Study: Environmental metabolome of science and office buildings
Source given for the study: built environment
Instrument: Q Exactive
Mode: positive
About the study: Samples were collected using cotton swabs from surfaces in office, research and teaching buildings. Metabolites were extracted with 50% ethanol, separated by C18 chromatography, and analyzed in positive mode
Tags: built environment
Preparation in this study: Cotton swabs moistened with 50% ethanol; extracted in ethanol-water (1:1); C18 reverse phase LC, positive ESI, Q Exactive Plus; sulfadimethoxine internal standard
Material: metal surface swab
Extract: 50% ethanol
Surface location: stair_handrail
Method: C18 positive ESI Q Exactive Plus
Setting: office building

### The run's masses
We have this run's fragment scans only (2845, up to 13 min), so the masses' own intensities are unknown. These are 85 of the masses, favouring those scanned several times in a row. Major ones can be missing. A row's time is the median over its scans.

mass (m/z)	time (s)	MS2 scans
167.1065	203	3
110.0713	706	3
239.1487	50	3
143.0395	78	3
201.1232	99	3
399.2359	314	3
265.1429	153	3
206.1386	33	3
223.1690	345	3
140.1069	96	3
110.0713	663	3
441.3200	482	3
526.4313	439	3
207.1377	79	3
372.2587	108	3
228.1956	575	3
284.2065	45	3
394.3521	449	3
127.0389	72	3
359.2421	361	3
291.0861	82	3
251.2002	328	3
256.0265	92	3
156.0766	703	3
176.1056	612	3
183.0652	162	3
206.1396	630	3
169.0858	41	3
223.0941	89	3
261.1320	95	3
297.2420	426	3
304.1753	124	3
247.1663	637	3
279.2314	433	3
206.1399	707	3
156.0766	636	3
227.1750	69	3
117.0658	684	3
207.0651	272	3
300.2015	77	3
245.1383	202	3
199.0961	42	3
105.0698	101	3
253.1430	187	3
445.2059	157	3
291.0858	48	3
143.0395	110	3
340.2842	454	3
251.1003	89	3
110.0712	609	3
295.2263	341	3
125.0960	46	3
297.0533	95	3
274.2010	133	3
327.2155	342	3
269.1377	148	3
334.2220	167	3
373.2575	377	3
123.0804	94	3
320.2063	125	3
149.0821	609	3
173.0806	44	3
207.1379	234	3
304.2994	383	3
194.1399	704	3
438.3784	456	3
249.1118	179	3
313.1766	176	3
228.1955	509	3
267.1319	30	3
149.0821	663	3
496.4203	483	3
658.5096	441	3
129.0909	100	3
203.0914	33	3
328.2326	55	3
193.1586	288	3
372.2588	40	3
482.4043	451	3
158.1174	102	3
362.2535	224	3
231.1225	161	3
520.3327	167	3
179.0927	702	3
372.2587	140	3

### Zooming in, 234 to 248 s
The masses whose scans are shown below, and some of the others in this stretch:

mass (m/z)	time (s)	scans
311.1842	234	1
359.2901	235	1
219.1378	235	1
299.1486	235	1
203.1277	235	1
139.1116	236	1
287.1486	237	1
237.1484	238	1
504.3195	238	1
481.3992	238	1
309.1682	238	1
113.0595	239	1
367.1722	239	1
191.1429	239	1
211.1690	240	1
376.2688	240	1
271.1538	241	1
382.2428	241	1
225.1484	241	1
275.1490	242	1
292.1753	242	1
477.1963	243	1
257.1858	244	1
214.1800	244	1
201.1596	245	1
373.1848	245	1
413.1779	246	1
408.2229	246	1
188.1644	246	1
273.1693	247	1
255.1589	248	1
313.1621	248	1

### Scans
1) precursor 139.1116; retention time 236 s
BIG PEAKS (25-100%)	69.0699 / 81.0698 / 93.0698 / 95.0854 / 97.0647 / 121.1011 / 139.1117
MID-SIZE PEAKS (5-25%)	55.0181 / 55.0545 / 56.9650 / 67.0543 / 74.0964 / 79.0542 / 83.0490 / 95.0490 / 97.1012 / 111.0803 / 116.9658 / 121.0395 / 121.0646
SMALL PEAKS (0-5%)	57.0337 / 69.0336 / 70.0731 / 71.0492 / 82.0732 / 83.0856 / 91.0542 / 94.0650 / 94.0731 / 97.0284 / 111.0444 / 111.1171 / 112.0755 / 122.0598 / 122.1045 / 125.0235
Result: Ion formula C9H15O+; adduct and structure open. Possibly formed in the source.

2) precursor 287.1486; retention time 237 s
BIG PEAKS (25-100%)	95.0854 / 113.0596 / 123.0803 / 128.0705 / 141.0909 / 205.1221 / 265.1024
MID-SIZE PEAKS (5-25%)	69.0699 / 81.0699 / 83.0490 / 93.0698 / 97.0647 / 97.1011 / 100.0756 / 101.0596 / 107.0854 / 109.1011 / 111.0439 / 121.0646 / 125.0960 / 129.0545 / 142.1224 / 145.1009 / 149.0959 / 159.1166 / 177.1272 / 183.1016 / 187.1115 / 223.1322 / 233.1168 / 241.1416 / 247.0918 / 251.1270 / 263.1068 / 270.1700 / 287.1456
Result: Precursor loses 3 H2O to 233.1168, CH2O2 + H2O to 223.1322, C6H10O4 to 141.0909, C6H10O5 to 125.0960. Best ion formula, uncertain: C14H23O6+.

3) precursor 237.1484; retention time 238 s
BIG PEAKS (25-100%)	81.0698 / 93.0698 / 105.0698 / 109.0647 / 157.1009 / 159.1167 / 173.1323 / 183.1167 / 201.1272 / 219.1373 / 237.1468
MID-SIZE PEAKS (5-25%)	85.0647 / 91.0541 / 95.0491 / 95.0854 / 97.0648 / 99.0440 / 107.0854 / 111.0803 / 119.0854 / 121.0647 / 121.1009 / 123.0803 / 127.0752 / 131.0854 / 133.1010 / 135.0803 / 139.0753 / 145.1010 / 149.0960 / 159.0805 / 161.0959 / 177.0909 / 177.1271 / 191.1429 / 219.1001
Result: Fragment formulas: 219.1373 C14H19O2+, 201.1272 C14H17O+, 183.1167 C14H15+, 173.1323 C13H17+, 159.1167 C12H15+, 81.0698 C6H9+. Ion C14H21O3+, likely [M+H]+ of C14H20O3; structure open.

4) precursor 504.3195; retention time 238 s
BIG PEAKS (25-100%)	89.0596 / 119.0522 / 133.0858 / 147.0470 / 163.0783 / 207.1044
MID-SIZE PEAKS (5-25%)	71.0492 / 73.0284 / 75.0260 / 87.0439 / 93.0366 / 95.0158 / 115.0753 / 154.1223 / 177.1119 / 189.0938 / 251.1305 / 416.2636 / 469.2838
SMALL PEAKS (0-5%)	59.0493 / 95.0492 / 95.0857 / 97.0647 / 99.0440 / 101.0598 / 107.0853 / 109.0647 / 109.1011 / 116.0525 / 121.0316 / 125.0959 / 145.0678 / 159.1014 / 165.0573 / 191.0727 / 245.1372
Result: Fragments with one fitting formula: 133.0858 C6H13O3+, 115.0753 C6H11O2+, 89.0596 C4H9O2+, 87.0439 C4H7O2+, 73.0284 C3H5O2+.

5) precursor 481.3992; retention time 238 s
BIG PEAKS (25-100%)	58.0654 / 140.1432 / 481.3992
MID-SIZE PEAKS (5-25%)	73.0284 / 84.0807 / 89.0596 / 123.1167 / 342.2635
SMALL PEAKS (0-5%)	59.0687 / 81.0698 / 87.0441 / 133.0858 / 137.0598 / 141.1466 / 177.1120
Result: Fragment formulas: 140.1432 C9H18N+, 58.0654 C3H8N+. [M+H]+ of Bis(2,2,6,6-tetramethyl-4-piperidyl)sebacate (C28H52N2O4); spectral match. CC1(C)CC(OC(=O)CCCCCCCCC(=O)OC2CC(C)(C)NC(C)(C)C2)CC(C)(C)N1. Belongs to Lipids and lipid-like molecules / Fatty Acyls.

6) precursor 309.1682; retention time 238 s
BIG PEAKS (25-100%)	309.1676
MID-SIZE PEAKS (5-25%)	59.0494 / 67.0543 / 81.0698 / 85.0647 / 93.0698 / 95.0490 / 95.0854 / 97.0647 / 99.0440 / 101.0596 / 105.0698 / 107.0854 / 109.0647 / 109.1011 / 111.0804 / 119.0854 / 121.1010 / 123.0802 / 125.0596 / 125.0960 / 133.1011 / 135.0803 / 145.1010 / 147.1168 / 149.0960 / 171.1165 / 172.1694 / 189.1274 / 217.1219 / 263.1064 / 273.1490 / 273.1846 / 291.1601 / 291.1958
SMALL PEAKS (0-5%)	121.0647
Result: Ion formula C17H25O5+; adduct and structure open. Possibly formed in the source.

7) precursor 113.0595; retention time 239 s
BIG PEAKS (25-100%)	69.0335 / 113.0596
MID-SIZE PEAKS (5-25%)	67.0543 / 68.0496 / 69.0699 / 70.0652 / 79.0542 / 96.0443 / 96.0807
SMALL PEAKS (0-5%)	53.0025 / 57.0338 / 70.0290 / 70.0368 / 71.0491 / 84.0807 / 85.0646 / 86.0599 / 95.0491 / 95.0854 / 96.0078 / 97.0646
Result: Precursor loses CH2O2 to 67.0543. Fragments with one fitting formula: 79.0542 C6H7+, 69.0699 C5H9+, 69.0335 C4H5O+, 68.0496 C4H6N+, 67.0543 C5H7+.

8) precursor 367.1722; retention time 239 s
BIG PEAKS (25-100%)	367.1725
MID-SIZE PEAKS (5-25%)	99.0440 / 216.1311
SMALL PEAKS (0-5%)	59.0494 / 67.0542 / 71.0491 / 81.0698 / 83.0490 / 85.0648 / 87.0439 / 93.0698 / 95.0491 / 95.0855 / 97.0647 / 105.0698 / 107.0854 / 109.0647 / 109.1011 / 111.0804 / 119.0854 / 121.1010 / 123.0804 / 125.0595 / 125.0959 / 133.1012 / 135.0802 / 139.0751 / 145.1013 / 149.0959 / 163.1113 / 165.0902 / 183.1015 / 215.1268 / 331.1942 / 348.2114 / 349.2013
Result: Fragments with one fitting formula: 125.0959 C8H13O+, 109.0647 C7H9O+, 107.0854 C8H11+, 99.0440 C5H7O2+, 95.0491 C6H7O+.

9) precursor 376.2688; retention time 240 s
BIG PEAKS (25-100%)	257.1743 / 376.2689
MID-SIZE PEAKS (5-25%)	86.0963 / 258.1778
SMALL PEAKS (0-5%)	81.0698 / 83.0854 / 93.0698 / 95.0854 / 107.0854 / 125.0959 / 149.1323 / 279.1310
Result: Assigned ions: 257.1743 C14H25O4+, 86.0963 C5H12N+. Best ion formula, uncertain: C19H38NO6+.

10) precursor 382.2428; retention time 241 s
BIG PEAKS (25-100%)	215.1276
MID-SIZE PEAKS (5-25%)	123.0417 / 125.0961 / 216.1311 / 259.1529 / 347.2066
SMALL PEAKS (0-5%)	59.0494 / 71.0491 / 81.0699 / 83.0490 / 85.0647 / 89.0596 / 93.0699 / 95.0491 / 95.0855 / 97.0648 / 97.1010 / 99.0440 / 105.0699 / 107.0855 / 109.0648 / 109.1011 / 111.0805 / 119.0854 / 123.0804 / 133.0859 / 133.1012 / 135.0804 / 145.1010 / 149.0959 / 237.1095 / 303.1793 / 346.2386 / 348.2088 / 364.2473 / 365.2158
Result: Precursor loses H2O + NH3 to 347.2066. Ion C17H36NO8+, likely [M+NH4]+ of C17H32O8; structure open. Much of the strong signal is not assigned to this ion.

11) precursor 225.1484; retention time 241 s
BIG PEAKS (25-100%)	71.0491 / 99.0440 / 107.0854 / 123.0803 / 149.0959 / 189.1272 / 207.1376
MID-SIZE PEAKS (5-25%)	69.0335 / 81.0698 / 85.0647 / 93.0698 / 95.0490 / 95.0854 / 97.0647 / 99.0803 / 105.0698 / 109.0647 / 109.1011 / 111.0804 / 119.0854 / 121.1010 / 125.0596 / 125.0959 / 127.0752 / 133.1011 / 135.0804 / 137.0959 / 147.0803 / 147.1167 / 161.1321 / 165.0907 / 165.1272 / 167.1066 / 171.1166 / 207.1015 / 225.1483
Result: Ion C13H21O3+, likely [M+H]+ of C13H20O3; structure open.

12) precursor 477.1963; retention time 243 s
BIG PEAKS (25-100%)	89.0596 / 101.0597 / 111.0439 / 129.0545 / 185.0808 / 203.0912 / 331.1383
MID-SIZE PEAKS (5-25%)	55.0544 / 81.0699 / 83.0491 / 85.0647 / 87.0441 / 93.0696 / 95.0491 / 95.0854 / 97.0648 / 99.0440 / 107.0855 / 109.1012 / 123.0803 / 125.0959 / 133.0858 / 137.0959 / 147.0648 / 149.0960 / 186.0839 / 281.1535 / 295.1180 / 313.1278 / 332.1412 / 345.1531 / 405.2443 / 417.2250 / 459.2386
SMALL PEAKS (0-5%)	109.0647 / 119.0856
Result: Precursor loses C6H10O4 to 331.1383. [M+H]+ of C21H32O12; best candidate, uncertain: O=C(O)CCCCC(=O)OCC(COC(=O)CCCCC(=O)O)OC(=O)CCCCC(=O)O.
Candidates for C21H32O12 [M+H]+, with the chance of each: O=C(O)CCCCC(=O)OCC(COC(=O)CCCCC(=O)O)OC(=O)CCCCC(=O)O 68%; none of these 32%

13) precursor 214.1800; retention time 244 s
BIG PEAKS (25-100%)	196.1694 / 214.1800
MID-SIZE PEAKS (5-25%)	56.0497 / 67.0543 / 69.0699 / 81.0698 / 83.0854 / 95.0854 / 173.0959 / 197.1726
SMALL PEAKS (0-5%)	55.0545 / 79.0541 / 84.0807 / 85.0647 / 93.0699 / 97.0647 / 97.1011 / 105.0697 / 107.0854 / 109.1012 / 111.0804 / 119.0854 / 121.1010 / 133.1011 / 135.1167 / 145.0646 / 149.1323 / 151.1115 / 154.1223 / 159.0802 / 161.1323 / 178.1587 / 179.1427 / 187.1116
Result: Ion formula C12H24NO2+; adduct and structure open.

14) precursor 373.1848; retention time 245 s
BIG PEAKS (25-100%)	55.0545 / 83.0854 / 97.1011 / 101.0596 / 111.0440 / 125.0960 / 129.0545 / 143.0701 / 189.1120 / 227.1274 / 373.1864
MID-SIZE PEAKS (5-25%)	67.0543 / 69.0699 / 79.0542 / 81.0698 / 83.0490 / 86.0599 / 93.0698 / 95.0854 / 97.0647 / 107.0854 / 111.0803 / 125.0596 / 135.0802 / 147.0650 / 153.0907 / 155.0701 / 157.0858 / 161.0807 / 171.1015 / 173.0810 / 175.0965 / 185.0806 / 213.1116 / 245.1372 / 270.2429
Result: Precursor loses C6H10O4 to 227.1274. Best ion formula, uncertain: C18H29O8+. A better scan would help confirm this.

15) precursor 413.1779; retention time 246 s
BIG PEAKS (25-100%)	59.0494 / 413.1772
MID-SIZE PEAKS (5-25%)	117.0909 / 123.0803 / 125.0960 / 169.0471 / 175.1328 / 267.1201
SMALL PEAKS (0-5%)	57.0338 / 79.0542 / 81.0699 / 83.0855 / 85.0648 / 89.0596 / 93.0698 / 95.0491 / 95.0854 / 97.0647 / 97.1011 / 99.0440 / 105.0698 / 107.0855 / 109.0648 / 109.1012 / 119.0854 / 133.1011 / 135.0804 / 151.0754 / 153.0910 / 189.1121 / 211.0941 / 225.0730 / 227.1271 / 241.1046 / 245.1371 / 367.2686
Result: Precursor loses C6H10O4 to 267.1201. Assigned product ions: 267.1201 C12H20NaO5+, 125.0960 C8H13O+, 117.0909 C6H13O2+, 59.0494 C3H7O+. Ion C18H30NaO9+, likely [M+Na]+ of C18H30O9; structure open.

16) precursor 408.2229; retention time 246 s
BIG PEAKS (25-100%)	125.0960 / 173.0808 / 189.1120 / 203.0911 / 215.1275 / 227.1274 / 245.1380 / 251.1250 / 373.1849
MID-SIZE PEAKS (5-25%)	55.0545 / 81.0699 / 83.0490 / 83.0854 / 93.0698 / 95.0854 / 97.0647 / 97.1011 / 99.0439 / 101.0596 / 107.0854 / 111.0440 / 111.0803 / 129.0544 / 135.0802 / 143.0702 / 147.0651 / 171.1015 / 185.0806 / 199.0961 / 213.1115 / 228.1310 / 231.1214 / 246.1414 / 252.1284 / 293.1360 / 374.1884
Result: Appears at about the same time as scan 15, and the two masses fit one molecule, C18H30O9, as [M+Na]+ there and [M+NH4]+ here. So this ion is probably C18H34NO9+.

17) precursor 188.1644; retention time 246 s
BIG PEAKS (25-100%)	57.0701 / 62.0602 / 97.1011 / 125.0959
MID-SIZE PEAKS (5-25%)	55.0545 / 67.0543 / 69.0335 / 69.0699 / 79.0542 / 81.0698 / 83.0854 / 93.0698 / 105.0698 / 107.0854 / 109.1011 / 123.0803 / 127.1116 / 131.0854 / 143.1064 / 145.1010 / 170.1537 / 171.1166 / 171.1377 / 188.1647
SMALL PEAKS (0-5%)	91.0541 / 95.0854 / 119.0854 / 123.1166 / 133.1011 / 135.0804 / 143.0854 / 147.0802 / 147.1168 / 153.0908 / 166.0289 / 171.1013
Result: Assigned product ions: 125.0959 C8H13O+, 107.0854 C8H11+, 97.1011 C7H13+, 83.0854 C6H11+, 62.0602 C2H8NO+, 57.0701 C4H9+. Ion formula C10H22NO2+; adduct and structure open.

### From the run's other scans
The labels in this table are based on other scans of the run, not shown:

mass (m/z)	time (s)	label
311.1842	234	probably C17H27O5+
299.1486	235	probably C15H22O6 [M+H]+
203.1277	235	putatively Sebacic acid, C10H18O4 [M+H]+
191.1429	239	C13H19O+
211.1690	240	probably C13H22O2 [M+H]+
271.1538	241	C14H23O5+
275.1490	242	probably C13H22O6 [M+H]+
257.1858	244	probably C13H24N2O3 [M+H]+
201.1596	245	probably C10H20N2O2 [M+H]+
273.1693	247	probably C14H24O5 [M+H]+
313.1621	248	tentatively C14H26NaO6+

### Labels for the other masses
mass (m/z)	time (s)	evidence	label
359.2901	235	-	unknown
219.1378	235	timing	probably [M+H-H2O]+ of the molecule that gives 237.1484 (C14H20O3)
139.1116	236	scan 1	C9H15O+
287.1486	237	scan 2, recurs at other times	tentatively C14H23O6+ (perhaps background, or a peak's tail)
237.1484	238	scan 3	probably C14H20O3 [M+H]+
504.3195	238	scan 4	unknown
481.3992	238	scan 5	putatively Bis(2,2,6,6-tetramethyl-4-piperidyl)sebacate, C28H52N2O4 [M+H]+, usually a lab contaminant
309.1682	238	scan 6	probably C17H25O5+
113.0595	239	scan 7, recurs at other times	unknown (perhaps background, or a peak's tail)
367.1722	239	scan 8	unknown
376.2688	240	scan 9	tentatively C19H38NO6+
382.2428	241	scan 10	probably C17H32O8 [M+NH4]+ (the spectrum may be mixed)
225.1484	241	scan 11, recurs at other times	probably C13H20O3 [M+H]+ (perhaps background, or a peak's tail)
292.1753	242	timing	probably [M+NH4]+ of the molecule that gives 275.1490 (C13H22O6)
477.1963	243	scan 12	tentatively O=C(O)CCCCC(=O)OCC(COC(=O)CCCCC(=O)O)OC(=O)CCCCC(=O)O, C21H32O12 [M+H]+, usually a lab contaminant
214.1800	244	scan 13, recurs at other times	C12H24NO2+ (perhaps background, or a peak's tail)
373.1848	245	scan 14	tentatively C18H29O8+
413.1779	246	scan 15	probably C18H30O9 [M+Na]+
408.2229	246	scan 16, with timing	probably [M+NH4]+ of the molecule that gives 413.1779 (C18H30O9)
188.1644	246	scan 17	C10H22NO2+
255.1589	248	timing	probably [M+H-H2O]+ of the molecule that gives 273.1693 (C14H24O5)

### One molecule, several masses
- At 238 s, 2 masses probably come from one molecule, C14H20O3: 237.1484 [M+H]+ and 219.1378 [M+H-H2O]+.
- At 242 s, 2 masses probably come from one molecule, C13H22O6: 275.1490 [M+H]+ and 292.1753 [M+NH4]+.
- At 246 s, 2 masses probably come from one molecule, C18H30O9: 413.1779 [M+Na]+ and 408.2229 [M+NH4]+.
- At 247 s, 2 masses probably come from one molecule, C14H24O5: 273.1693 [M+H]+ and 255.1589 [M+H-H2O]+.